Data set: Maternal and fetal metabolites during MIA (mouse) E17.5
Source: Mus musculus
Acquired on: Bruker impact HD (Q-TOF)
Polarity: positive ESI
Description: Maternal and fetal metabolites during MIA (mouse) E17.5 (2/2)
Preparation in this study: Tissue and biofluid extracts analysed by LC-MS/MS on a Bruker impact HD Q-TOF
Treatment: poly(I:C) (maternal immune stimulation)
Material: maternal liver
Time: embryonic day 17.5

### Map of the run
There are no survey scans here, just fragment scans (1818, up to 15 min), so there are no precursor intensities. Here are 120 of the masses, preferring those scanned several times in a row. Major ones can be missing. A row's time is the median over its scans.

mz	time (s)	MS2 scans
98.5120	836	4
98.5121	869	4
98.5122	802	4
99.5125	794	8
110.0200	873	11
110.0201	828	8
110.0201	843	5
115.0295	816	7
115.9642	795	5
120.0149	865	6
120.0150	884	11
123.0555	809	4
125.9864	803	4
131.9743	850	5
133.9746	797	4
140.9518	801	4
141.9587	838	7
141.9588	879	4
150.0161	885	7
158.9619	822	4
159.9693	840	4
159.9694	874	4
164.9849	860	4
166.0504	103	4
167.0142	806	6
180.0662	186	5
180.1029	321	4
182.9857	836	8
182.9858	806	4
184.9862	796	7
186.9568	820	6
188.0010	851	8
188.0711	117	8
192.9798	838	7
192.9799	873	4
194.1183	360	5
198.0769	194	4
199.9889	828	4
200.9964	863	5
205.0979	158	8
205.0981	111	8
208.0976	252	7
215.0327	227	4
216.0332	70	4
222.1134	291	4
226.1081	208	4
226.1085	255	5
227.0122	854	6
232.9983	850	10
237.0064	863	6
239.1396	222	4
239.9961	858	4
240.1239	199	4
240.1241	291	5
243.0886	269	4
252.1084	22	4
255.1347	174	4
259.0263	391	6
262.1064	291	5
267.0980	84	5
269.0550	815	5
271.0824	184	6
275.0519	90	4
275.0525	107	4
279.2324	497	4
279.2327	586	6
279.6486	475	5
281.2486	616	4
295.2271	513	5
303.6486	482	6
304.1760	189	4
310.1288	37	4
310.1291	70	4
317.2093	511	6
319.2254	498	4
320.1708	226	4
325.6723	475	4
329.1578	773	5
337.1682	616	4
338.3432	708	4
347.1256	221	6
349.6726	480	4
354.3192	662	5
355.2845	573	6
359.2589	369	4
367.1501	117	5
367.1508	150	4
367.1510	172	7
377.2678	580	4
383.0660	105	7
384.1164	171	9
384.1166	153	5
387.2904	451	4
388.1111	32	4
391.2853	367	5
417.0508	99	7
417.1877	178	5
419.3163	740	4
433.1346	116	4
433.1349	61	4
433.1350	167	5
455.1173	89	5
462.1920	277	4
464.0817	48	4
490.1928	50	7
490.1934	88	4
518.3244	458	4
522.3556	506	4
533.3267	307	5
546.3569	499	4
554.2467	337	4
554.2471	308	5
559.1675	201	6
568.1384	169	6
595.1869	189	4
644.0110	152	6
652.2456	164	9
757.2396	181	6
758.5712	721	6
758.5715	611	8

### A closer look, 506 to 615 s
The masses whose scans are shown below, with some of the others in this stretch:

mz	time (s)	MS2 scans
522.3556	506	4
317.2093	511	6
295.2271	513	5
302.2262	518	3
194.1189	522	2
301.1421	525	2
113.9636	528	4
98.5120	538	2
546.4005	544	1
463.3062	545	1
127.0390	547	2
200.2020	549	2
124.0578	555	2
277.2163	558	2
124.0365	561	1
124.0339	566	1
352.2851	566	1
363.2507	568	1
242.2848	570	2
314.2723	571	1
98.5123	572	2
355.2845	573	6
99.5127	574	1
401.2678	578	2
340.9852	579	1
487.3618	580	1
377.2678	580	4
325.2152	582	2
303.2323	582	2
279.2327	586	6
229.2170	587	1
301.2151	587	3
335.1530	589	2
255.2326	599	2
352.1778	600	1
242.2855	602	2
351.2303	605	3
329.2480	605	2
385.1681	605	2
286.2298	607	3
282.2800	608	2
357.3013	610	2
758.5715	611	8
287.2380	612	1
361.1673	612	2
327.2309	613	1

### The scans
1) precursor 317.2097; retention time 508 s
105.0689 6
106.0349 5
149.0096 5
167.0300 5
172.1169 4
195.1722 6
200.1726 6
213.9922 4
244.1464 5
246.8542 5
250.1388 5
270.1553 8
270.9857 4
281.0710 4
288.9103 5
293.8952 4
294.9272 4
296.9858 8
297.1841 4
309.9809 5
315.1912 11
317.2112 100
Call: The ion is C18H30NaO3+. Another ion of the same compound would help confirm this.

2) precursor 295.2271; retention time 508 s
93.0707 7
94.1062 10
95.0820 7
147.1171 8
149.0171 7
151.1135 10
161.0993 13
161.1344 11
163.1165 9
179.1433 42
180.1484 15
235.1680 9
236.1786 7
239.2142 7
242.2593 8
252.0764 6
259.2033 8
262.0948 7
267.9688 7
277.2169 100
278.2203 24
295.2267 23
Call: The ion is C18H31O3+. Confidence 1.00.
Annotated peaks: 93.0707 = C7H9+ | 147.1171 = C11H15+ loss of C7H16O3 | 179.1433 = C12H19O+ loss of C6H12O2 | 235.1680 = C15H23O2+ loss of C3H8O | 277.2169 = C18H29O2+ loss of H2O | 295.2267 = C18H31O3+ precursor

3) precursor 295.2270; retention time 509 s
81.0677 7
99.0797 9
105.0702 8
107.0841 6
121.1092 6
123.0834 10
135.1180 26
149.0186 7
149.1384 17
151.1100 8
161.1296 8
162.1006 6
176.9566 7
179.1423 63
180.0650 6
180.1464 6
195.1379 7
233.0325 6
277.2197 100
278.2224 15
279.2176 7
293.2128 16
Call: The ion is C18H31O3+.

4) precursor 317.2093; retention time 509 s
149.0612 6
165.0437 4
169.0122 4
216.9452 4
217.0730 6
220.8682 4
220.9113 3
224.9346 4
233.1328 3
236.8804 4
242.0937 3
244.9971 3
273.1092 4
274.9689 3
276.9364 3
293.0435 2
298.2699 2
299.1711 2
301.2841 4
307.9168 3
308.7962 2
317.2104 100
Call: The ion is C18H30NaO3+. Another ion of the same compound would help confirm this.

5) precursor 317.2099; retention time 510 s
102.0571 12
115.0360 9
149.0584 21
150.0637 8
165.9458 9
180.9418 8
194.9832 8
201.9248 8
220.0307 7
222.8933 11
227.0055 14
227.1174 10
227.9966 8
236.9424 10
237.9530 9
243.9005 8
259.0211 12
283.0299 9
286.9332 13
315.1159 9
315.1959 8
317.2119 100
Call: The ion is C18H30NaO3+. Another ion of the same compound would help confirm this.

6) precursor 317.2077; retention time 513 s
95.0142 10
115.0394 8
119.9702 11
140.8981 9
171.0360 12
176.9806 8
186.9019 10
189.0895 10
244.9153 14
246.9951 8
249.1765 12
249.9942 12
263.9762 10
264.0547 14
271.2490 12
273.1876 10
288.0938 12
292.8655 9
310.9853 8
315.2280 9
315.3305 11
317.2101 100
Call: The ion is C18H30NaO3+. Another ion of the same compound would help confirm this.

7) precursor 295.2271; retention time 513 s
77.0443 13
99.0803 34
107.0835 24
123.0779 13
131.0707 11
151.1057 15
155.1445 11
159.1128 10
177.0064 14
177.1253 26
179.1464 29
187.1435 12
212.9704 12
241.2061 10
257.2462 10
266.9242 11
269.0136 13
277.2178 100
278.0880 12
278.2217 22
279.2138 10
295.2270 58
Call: The ion is C18H31O3+.

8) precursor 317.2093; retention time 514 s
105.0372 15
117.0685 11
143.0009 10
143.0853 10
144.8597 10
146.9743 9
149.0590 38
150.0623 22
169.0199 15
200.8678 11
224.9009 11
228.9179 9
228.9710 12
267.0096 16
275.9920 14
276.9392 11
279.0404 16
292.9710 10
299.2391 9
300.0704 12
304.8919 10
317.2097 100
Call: The ion is C18H30NaO3+. Another ion of the same compound would help confirm this.

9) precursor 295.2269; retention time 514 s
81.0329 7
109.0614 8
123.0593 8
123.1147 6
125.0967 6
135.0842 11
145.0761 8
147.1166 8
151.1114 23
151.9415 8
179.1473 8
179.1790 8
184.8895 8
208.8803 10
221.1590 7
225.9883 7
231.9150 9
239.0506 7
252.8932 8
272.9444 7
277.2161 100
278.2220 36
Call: The ion is C18H31O3+. Confidence 1.00.
Annotated peaks: 81.0329 = C5H5O+ | 125.0967 = C8H13O+ loss of C10H18O2 | 147.1166 = C11H15+ loss of C7H16O3 | 151.1114 = C10H15O+ loss of C8H16O2 | 179.1790 = C13H23+ loss of C5H8O3 | 277.2161 = C18H29O2+ loss of H2O

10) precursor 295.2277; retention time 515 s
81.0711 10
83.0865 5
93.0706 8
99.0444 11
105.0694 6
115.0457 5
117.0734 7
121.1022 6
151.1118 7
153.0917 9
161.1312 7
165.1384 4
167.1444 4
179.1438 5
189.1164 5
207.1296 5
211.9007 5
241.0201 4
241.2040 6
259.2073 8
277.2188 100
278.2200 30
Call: The ion is C18H31O3+. Confidence 1.00.
Annotated peaks: 81.0711 = C6H9+ | 83.0865 = C6H11+ | 93.0706 = C7H9+ | 99.0444 = C5H7O2+ loss of C13H24O | 105.0694 = C8H9+ loss of C10H22O3 | 121.1022 = C9H13+ loss of C9H18O3 | 151.1118 = C10H15O+ loss of C8H16O2 | 153.0917 = C9H13O2+ loss of C9H18O | 167.1444 = C11H19O+ loss of C7H12O2 | 179.1438 = C12H19O+ loss of C6H12O2 | 259.2073 = C18H27O+ loss of 2 H2O | 277.2188 = C18H29O2+ loss of H2O

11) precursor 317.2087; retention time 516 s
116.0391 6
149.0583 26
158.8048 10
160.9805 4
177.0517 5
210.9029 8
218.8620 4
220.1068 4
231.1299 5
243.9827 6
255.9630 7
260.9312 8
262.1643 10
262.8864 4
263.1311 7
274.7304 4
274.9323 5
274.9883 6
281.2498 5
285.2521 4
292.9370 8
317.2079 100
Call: The ion is C18H30NaO3+. Another ion of the same compound would help confirm this.

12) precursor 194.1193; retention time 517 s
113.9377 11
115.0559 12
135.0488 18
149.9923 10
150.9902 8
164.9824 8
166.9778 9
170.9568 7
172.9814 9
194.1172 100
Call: Ion formula probably C11H16NO2+. This scan alone may not settle the call.

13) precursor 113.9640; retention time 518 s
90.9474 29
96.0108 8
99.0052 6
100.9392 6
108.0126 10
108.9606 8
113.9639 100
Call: Likely inorganic or metal-containing ion. Confidence 0.80.

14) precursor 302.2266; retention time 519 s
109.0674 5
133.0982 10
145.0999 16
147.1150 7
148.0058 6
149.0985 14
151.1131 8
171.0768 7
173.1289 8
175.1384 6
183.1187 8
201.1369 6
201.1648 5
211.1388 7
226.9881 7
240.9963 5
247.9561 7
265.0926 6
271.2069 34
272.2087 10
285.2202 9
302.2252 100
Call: No annotation.

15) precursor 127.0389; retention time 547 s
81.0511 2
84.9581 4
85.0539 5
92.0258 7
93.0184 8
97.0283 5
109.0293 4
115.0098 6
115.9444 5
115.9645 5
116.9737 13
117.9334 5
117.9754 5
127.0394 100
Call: Ion formula probably C6H7O3+.

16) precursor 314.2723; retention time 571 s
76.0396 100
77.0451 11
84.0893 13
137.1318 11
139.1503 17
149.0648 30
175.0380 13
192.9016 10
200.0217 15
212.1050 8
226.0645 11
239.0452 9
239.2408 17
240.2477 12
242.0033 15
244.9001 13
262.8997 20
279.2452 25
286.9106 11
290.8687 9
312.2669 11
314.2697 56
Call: Precursor loses C2H5NO2 to 239.2408. Low-mass fragments fit 76.0396 C2H6NO2+.

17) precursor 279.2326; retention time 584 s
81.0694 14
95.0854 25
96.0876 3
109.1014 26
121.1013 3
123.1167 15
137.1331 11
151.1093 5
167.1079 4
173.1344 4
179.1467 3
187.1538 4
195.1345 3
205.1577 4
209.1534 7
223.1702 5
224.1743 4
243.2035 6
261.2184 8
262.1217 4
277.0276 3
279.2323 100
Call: The ion is C18H31O2+. Confidence 1.00. Likely class: Fatty Acyls.
Annotated peaks: 81.0694 = C6H9+ loss of C12H22O2 | 95.0854 = C7H11+ loss of C11H20O2 | 109.1014 = C8H13+ loss of C10H18O2 | 121.1013 = C9H13+ loss of C9H18O2 | 123.1167 = C9H15+ loss of C9H16O2 | 137.1331 = C10H17+ loss of C8H14O2 | 167.1079 = C10H15O2+ loss of C8H16 | 205.1577 = C14H21O+ loss of C4H10O | 209.1534 = C13H21O2+ loss of C5H10 | 223.1702 = C14H23O2+ loss of C4H8 | 279.2323 = C18H31O2+ precursor

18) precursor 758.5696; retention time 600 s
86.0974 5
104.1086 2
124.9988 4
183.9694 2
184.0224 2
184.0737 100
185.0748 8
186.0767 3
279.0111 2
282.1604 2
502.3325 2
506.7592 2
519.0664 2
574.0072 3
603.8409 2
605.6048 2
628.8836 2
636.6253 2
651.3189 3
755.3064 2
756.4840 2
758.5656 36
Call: PC 34:2, C42H80NO8P, [M+H]+; phosphatidylcholine by its class-specific fragments. Sum composition; the individual chains are not resolved.
Annotated peaks: 86.0974 = C5H12N+ | 124.9988 = C2H6O4P+ | 184.0737 = C5H15NO4P+ | 758.5656 = C42H81NO8P+ precursor

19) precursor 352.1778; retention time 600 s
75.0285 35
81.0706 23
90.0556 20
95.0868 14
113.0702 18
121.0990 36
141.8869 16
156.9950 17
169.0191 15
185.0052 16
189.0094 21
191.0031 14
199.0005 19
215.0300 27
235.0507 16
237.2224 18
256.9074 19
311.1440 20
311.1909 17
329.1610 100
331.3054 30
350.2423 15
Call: Low-mass fragments fit 95.0868 C7H11+, 90.0556 C3H8NO2+, 81.0706 C6H9+.

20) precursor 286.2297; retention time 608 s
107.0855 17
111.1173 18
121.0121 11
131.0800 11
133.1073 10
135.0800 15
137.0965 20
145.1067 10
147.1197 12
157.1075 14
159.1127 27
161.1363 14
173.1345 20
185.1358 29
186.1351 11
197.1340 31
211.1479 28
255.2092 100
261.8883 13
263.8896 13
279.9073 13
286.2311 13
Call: Low-mass fragments fit 111.1173 C8H15+, 107.0855 C8H11+.

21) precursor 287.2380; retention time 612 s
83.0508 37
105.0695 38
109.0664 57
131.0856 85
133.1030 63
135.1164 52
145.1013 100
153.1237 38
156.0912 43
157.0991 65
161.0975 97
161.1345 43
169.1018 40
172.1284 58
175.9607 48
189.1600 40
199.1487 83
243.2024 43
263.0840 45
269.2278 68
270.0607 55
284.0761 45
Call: Precursor loses H2O to 269.2278. Low-mass fragments fit 145.1013 C11H13+, 131.0856 C10H11+.

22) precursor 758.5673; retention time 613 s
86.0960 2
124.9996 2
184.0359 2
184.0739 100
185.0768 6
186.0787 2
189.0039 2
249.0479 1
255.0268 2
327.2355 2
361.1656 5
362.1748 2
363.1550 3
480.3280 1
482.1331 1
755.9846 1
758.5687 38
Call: Fragments are those of a phosphatidylcholine. Mass fits PC 34:2, C42H80NO8P, as [M+H]+.
Annotated peaks: 184.0739 = C5H15NO4P+ | 758.5687 = C42H81NO8P+ precursor

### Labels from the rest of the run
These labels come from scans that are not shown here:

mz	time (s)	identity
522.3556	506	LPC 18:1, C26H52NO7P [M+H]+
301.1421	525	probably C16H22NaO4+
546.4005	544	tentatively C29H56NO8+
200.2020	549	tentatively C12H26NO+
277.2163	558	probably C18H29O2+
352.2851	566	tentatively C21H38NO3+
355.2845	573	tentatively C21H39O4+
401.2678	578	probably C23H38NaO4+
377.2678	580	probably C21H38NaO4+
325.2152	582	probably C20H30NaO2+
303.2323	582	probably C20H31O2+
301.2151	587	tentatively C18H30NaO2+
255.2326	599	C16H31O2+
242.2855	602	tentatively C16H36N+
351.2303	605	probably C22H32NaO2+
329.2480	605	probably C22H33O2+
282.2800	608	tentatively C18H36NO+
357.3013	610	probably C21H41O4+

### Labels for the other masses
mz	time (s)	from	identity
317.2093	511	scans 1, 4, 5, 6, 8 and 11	probably C18H30NaO3+
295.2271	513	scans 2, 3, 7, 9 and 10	C18H31O3+
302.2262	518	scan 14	unknown
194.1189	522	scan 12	tentatively C11H16NO2+
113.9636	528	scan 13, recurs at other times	probably an inorganic or metal-containing ion (perhaps background, or a peak's tail)
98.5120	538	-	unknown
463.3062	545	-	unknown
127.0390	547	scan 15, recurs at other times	tentatively C6H7O3+ (perhaps background, or a peak's tail)
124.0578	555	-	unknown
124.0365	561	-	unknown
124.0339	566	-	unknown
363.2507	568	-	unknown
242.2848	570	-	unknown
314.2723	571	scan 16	unknown
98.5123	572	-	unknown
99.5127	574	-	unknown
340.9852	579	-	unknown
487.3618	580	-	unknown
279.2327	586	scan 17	C18H31O2+
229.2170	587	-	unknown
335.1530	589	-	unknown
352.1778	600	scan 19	unknown
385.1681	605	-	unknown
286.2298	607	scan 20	unknown
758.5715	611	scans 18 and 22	PC 34:2, C42H80NO8P [M+H]+
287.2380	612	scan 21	unknown
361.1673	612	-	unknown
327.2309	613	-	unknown